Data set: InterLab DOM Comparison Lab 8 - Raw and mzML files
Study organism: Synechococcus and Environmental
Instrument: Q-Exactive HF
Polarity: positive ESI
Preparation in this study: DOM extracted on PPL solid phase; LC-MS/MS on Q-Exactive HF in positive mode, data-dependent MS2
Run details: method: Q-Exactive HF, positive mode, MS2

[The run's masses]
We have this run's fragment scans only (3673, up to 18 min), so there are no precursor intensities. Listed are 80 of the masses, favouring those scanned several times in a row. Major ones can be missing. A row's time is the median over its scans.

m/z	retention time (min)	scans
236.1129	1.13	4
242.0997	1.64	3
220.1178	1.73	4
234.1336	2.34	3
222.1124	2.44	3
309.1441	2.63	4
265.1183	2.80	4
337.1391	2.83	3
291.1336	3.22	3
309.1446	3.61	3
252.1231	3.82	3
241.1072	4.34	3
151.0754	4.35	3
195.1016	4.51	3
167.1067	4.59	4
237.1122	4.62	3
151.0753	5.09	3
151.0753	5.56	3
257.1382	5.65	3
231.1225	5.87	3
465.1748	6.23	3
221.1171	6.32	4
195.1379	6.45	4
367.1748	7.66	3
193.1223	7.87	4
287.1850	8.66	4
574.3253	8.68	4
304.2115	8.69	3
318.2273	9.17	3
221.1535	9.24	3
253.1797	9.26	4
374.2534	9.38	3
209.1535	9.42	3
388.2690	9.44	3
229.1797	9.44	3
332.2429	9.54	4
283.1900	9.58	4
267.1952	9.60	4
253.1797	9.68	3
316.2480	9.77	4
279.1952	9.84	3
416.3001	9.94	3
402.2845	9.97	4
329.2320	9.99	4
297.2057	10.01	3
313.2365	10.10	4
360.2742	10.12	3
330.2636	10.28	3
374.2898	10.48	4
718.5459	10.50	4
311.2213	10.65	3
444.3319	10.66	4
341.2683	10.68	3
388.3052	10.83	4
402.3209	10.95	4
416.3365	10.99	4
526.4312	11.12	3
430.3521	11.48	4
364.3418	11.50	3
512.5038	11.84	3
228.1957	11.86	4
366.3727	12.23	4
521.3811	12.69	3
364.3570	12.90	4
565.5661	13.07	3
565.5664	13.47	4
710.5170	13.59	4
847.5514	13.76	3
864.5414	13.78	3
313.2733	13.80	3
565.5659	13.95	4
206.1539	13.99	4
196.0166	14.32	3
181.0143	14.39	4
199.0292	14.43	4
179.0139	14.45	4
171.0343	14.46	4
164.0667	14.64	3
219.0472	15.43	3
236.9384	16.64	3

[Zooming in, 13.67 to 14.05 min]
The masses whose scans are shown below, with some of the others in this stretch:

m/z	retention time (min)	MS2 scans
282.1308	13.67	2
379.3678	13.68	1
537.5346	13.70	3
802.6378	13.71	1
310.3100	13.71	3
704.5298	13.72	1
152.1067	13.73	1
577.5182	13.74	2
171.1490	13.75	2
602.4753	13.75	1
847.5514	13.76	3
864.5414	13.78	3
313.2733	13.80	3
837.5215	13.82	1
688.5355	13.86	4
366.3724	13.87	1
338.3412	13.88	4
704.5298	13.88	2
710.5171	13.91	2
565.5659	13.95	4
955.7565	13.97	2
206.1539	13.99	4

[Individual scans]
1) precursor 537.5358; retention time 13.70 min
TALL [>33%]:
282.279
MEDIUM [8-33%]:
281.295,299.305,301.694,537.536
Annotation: [M+H]+ of C34H68N2O2; probably N-[2-(hexadecanoylamino)ethyl]hexadecanamide, CCCCCCCCCCCCCCCC(=O)NCCNC(=O)CCCCCCCCCCCCCCC or a near isomer. (p = 0.72). Likely class: Fatty Acyls.
Peaks:
  281.295 C18H37N2+
  282.279 C18H36NO+
  299.305 C18H39N2O+
  537.536 C34H69N2O2+ (precursor)

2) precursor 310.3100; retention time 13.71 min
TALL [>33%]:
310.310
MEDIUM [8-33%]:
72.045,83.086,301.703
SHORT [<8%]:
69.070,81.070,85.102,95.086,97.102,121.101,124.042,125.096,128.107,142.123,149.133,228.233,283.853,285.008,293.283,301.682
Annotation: C20H40NO+; most likely C20H39NO as [M+H]+. No structure assigned. (p = 0.76).
Peaks:
  69.070 C5H9+
  72.045 C3H6NO+
  81.070 C6H9+
  83.086 C6H11+
  85.102 C6H13+
  95.086 C7H11+
  97.102 C7H13+
  121.101 C9H13+
  125.096 C8H13O+ loss of C12H27N
  128.107 C7H14NO+ loss of C13H26
  142.123 C8H16NO+ loss of C12H24
  149.133 C11H17+
  228.233 C14H30NO+ loss of C6H10
  310.310 C20H40NO+ (precursor)

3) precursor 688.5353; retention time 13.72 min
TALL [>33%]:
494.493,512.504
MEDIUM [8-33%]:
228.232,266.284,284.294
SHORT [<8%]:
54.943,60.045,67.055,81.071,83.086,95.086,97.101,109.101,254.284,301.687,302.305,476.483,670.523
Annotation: Tentatively alpha-glucuronyl ceramide, CCCCCCCCCCCCCCCC(O)C(COC1OC(C(=O)O)C(O)C(O)C1O)NC(=O)CCCCCCCCCCCCC or a related isomer (C38H73NO9, [M+H]+). (p = 0.59).
Peaks:
  60.045 C2H6NO+
  81.071 C6H9+
  95.086 C7H11+
  228.232 C14H30NO+
  266.284 C18H36N+
  284.294 C18H38NO+
  302.305 C18H40NO2+
  476.483 C32H62NO+
  494.493 C32H64NO2+ loss of C6H10O7
  512.504 C32H66NO3+ loss of C6H8O6

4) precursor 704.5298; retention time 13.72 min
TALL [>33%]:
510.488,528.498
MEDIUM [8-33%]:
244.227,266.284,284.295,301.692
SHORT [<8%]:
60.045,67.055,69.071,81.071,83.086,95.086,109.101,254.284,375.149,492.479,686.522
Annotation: Tentatively Alpha-Galactouronosylceramide II, CCCCCCCCCCCCCCCC(O)C(COC1OC(C(=O)O)C(O)C(O)C1O)NC(=O)C(O)CCCCCCCCCCCC or a related isomer (C38H73NO10, [M+H]+). (p = 0.70).
Peaks:
  60.045 C2H6NO+
  81.071 C6H9+
  95.086 C7H11+
  244.227 C14H30NO2+
  266.284 C18H36N+
  284.295 C18H38NO+
  492.479 C32H62NO2+
  510.488 C32H64NO3+ loss of C6H10O7
  528.498 C32H66NO4+ loss of C6H8O6

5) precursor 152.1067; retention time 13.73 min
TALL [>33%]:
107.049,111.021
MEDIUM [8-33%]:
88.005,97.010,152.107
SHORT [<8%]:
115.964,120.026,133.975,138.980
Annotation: Ion formula probably C9H14NO+. Much of the strong signal is not assigned to this ion.

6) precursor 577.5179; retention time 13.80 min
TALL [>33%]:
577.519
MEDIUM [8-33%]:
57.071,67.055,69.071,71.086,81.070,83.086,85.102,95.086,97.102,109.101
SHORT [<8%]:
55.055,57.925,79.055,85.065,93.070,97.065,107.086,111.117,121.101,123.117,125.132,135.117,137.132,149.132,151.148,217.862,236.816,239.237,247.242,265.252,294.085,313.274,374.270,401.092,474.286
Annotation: Composition C37H69O4+; not identified further. (p = 1.00).
Peaks:
  55.055 C4H7+
  57.071 C4H9+
  67.055 C5H7+
  69.071 C5H9+
  71.086 C5H11+
  79.055 C6H7+
  81.070 C6H9+
  83.086 C6H11+
  85.065 C5H9O+
  85.102 C6H13+
  93.070 C7H9+
  95.086 C7H11+
  97.102 C7H13+
  107.086 C8H11+
  109.101 C8H13+
  111.117 C8H15+
  121.101 C9H13+
  123.117 C9H15+
  125.132 C9H17+
  135.117 C10H15+
  137.132 C10H17+
  149.132 C11H17+
  151.148 C11H19+
  239.237 C16H31O+
  247.242 C18H31+
  265.252 C18H33O+
  313.274 C19H37O3+
  577.519 C37H69O4+ (precursor)

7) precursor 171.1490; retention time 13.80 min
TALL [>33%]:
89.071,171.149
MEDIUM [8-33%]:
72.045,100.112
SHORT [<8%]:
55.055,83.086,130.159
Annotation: C9H19N2O+; most likely C9H18N2O as [M+H]+. No structure assigned. (p = 0.89).
Peaks:
  72.045 C3H6NO+ loss of C6H13N
  83.086 C6H11+ loss of C3H8N2O
  89.071 C3H9N2O+ loss of C6H10
  100.112 C6H14N+ loss of C3H5NO
  171.149 C9H19N2O+ (precursor)
Possible structures for C9H18N2O [M+H]+ (probability):
  3-Cyclohexyl-1,1-dimethylurea, CN(C)C(=O)NC1CCCCC1, p=0.28
  other, p=0.72

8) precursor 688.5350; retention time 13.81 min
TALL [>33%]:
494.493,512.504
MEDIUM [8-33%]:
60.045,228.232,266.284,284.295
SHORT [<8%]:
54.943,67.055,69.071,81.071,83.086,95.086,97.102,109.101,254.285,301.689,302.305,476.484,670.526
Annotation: Tentatively alpha-glucuronyl ceramide, CCCCCCCCCCCCCCCC(O)C(COC1OC(C(=O)O)C(O)C(O)C1O)NC(=O)CCCCCCCCCCCCC or a related isomer (C38H73NO9, [M+H]+). (p = 0.59).
Peaks:
  60.045 C2H6NO+
  81.071 C6H9+
  95.086 C7H11+
  97.102 C7H13+
  228.232 C14H30NO+
  266.284 C18H36N+
  284.295 C18H38NO+
  476.484 C32H62NO+
  494.493 C32H64NO2+ loss of C6H10O7
  512.504 C32H66NO3+ loss of C6H8O6

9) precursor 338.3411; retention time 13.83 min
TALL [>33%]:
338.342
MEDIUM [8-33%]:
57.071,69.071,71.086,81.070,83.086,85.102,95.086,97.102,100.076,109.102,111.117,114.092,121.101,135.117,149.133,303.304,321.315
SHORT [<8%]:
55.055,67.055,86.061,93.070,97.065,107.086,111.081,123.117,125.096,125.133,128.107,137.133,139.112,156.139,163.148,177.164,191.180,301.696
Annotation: C22H44NO+; most likely C22H43NO as [M+H]+. No structure assigned. (p = 0.96).
Peaks:
  55.055 C4H7+
  57.071 C4H9+
  67.055 C5H7+
  69.071 C5H9+
  71.086 C5H11+
  81.070 C6H9+
  83.086 C6H11+
  85.102 C6H13+
  86.061 C4H8NO+
  93.070 C7H9+
  95.086 C7H11+
  97.065 C6H9O+
  97.102 C7H13+
  100.076 C5H10NO+
  107.086 C8H11+
  109.102 C8H13+
  111.081 C7H11O+
  111.117 C8H15+
  114.092 C6H12NO+
  121.101 C9H13+
  123.117 C9H15+
  125.096 C8H13O+
  125.133 C9H17+
  128.107 C7H14NO+
  135.117 C10H15+
  137.133 C10H17+
  139.112 C9H15O+ loss of C13H29N
  149.133 C11H17+
  156.139 C9H18NO+ loss of C13H26
  163.148 C12H19+
  177.164 C13H21+
  303.304 C22H39+ loss of H2O + NH3
  321.315 C22H41O+ loss of NH3
  338.342 C22H44NO+ (precursor)

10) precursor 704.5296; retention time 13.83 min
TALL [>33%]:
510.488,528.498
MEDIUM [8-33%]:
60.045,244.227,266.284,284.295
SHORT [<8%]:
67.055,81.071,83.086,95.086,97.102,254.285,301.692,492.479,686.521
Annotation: Tentatively Alpha-Galactouronosylceramide II, CCCCCCCCCCCCCCCC(O)C(COC1OC(C(=O)O)C(O)C(O)C1O)NC(=O)C(O)CCCCCCCCCCCC or a related isomer (C38H73NO10, [M+H]+). (p = 0.70).
Peaks:
  60.045 C2H6NO+
  95.086 C7H11+
  97.102 C7H13+
  244.227 C14H30NO2+
  266.284 C18H36N+
  284.295 C18H38NO+
  492.479 C32H62NO2+
  510.488 C32H64NO3+ loss of C6H10O7
  528.498 C32H66NO4+ loss of C6H8O6

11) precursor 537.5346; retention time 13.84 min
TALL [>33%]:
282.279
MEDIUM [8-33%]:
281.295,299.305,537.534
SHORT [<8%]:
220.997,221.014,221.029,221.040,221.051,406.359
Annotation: Ion formula probably C34H69N2O2+. This spectrum alone may not be enough to confirm it. (p = 0.76).
Peaks:
  281.295 C18H37N2+
  282.279 C18H36NO+
  537.534 C34H69N2O2+ (precursor)
Possible structures for C34H68N2O2 [M+H]+ (probability):
  N-[2-(hexadecanoylamino)ethyl]hexadecanamide, CCCCCCCCCCCCCCCC(=O)NCCNC(=O)CCCCCCCCCCCCCCC, p=0.48
  other, p=0.52

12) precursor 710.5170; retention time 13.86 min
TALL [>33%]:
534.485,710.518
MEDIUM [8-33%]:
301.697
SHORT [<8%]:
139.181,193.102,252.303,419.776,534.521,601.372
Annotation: [M+Na]+ of C38H73NO9; probably alpha-glucuronyl ceramide, CCCCCCCCCCCCCCCC(O)C(COC1OC(C(=O)O)C(O)C(O)C1O)NC(=O)CCCCCCCCCCCCC or a near isomer. Another ion of the same compound would help confirm this. (p = 0.70).
Peaks:
  534.485 C32H65NNaO3+ loss of C6H8O6
  710.518 C38H73NNaO9+ (precursor)

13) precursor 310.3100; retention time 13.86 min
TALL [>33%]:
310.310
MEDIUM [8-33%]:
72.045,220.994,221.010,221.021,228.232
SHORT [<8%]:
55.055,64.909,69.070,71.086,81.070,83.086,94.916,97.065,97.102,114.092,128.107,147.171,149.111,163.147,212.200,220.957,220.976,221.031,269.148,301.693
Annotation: Ion formula probably C20H40NO+. Possibly formed in the source.

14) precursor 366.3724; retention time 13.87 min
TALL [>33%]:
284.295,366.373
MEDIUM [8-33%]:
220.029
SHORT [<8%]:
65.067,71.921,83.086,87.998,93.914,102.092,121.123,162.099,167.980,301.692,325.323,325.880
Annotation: Composition C24H48NO+; not identified further. A better scan would help confirm this. (p = 0.92).
Peaks:
  284.295 C18H38NO+ loss of C6H10
  366.373 C24H48NO+ (precursor)
Possible structures for C24H47NO [M+H]+ (probability):
  N-cyclohexyloctadecanamide, CCCCCCCCCCCCCCCCCC(=O)NC1CCCCC1, p=0.10
  other, p=0.90

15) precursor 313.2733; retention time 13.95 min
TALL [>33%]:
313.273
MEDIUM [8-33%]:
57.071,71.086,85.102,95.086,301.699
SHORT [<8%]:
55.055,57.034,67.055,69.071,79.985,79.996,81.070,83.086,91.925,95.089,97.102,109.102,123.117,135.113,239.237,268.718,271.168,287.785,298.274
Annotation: Probably MG 16:0, C19H38O4, as [M+H-H2O]+. (p = 0.89).
Peaks:
  55.055 C4H7+
  57.034 C3H5O+
  57.071 C4H9+
  67.055 C5H7+
  69.071 C5H9+
  71.086 C5H11+
  81.070 C6H9+
  83.086 C6H11+
  85.102 C6H13+
  95.086 C7H11+
  97.102 C7H13+
  109.102 C8H13+
  123.117 C9H15+ loss of C10H22O3
  239.237 C16H31O+ loss of C3H6O2
  313.273 C19H37O3+ (precursor)

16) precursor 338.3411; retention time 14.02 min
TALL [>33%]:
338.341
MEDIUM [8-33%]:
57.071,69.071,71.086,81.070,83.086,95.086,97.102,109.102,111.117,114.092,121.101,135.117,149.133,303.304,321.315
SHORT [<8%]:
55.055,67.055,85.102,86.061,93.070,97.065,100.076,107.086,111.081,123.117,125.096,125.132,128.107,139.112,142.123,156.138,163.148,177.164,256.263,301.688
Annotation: C22H44NO+; most likely C22H43NO as [M+H]+. No structure assigned. (p = 0.98). Likely class: Fatty Acyls.
Peaks:
  55.055 C4H7+
  57.071 C4H9+
  67.055 C5H7+
  69.071 C5H9+
  71.086 C5H11+
  81.070 C6H9+
  83.086 C6H11+
  85.102 C6H13+
  86.061 C4H8NO+
  93.070 C7H9+
  95.086 C7H11+
  97.065 C6H9O+
  97.102 C7H13+
  100.076 C5H10NO+
  107.086 C8H11+
  109.102 C8H13+
  111.081 C7H11O+
  111.117 C8H15+
  114.092 C6H12NO+
  121.101 C9H13+
  123.117 C9H15+
  125.096 C8H13O+
  125.132 C9H17+
  128.107 C7H14NO+
  135.117 C10H15+
  139.112 C9H15O+ loss of C13H29N
  142.123 C8H16NO+ loss of C14H28
  149.133 C11H17+
  156.138 C9H18NO+ loss of C13H26
  163.148 C12H19+
  177.164 C13H21+
  303.304 C22H39+ loss of H2O + NH3
  321.315 C22H41O+ loss of NH3
  338.341 C22H44NO+ (precursor)

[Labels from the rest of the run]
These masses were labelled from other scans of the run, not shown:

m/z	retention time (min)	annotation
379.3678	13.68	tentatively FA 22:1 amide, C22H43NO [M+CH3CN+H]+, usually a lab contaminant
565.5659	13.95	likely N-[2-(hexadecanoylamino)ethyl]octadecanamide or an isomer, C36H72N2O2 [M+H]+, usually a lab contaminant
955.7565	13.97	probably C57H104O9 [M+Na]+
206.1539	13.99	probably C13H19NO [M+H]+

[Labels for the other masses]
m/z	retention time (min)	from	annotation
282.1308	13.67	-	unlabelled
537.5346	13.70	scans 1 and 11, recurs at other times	likely N-[2-(hexadecanoylamino)ethyl]hexadecanamide or an isomer, C34H68N2O2 [M+H]+, usually a lab contaminant (perhaps background, or a peak's tail)
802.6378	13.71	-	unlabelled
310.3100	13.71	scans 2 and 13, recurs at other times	probably C20H39NO [M+H]+ (perhaps background, or a peak's tail)
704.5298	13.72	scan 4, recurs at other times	tentatively Alpha-Galactouronosylceramide II or an isomer, C38H73NO10 [M+H]+ (perhaps background, or a peak's tail)
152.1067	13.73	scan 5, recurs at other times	tentatively C9H14NO+ (the spectrum may be mixed) (perhaps background, or a peak's tail)
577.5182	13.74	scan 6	C37H69O4+
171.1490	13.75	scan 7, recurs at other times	probably C9H18N2O [M+H]+ (perhaps background, or a peak's tail)
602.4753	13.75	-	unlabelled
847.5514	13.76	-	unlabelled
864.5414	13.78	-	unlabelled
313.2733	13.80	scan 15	likely MG 16:0, C19H38O4 [M+H-H2O]+
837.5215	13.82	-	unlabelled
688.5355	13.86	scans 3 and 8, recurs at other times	tentatively alpha-glucuronyl ceramide or an isomer, C38H73NO9 [M+H]+ (perhaps background, or a peak's tail)
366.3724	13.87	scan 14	probably C24H48NO+
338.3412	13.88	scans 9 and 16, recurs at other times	probably C22H43NO [M+H]+ (perhaps background, or a peak's tail)
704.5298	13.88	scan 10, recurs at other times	tentatively Alpha-Galactouronosylceramide II or an isomer, C38H73NO10 [M+H]+ (perhaps background, or a peak's tail)
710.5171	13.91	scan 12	likely alpha-glucuronyl ceramide or an isomer, C38H73NO9 [M+Na]+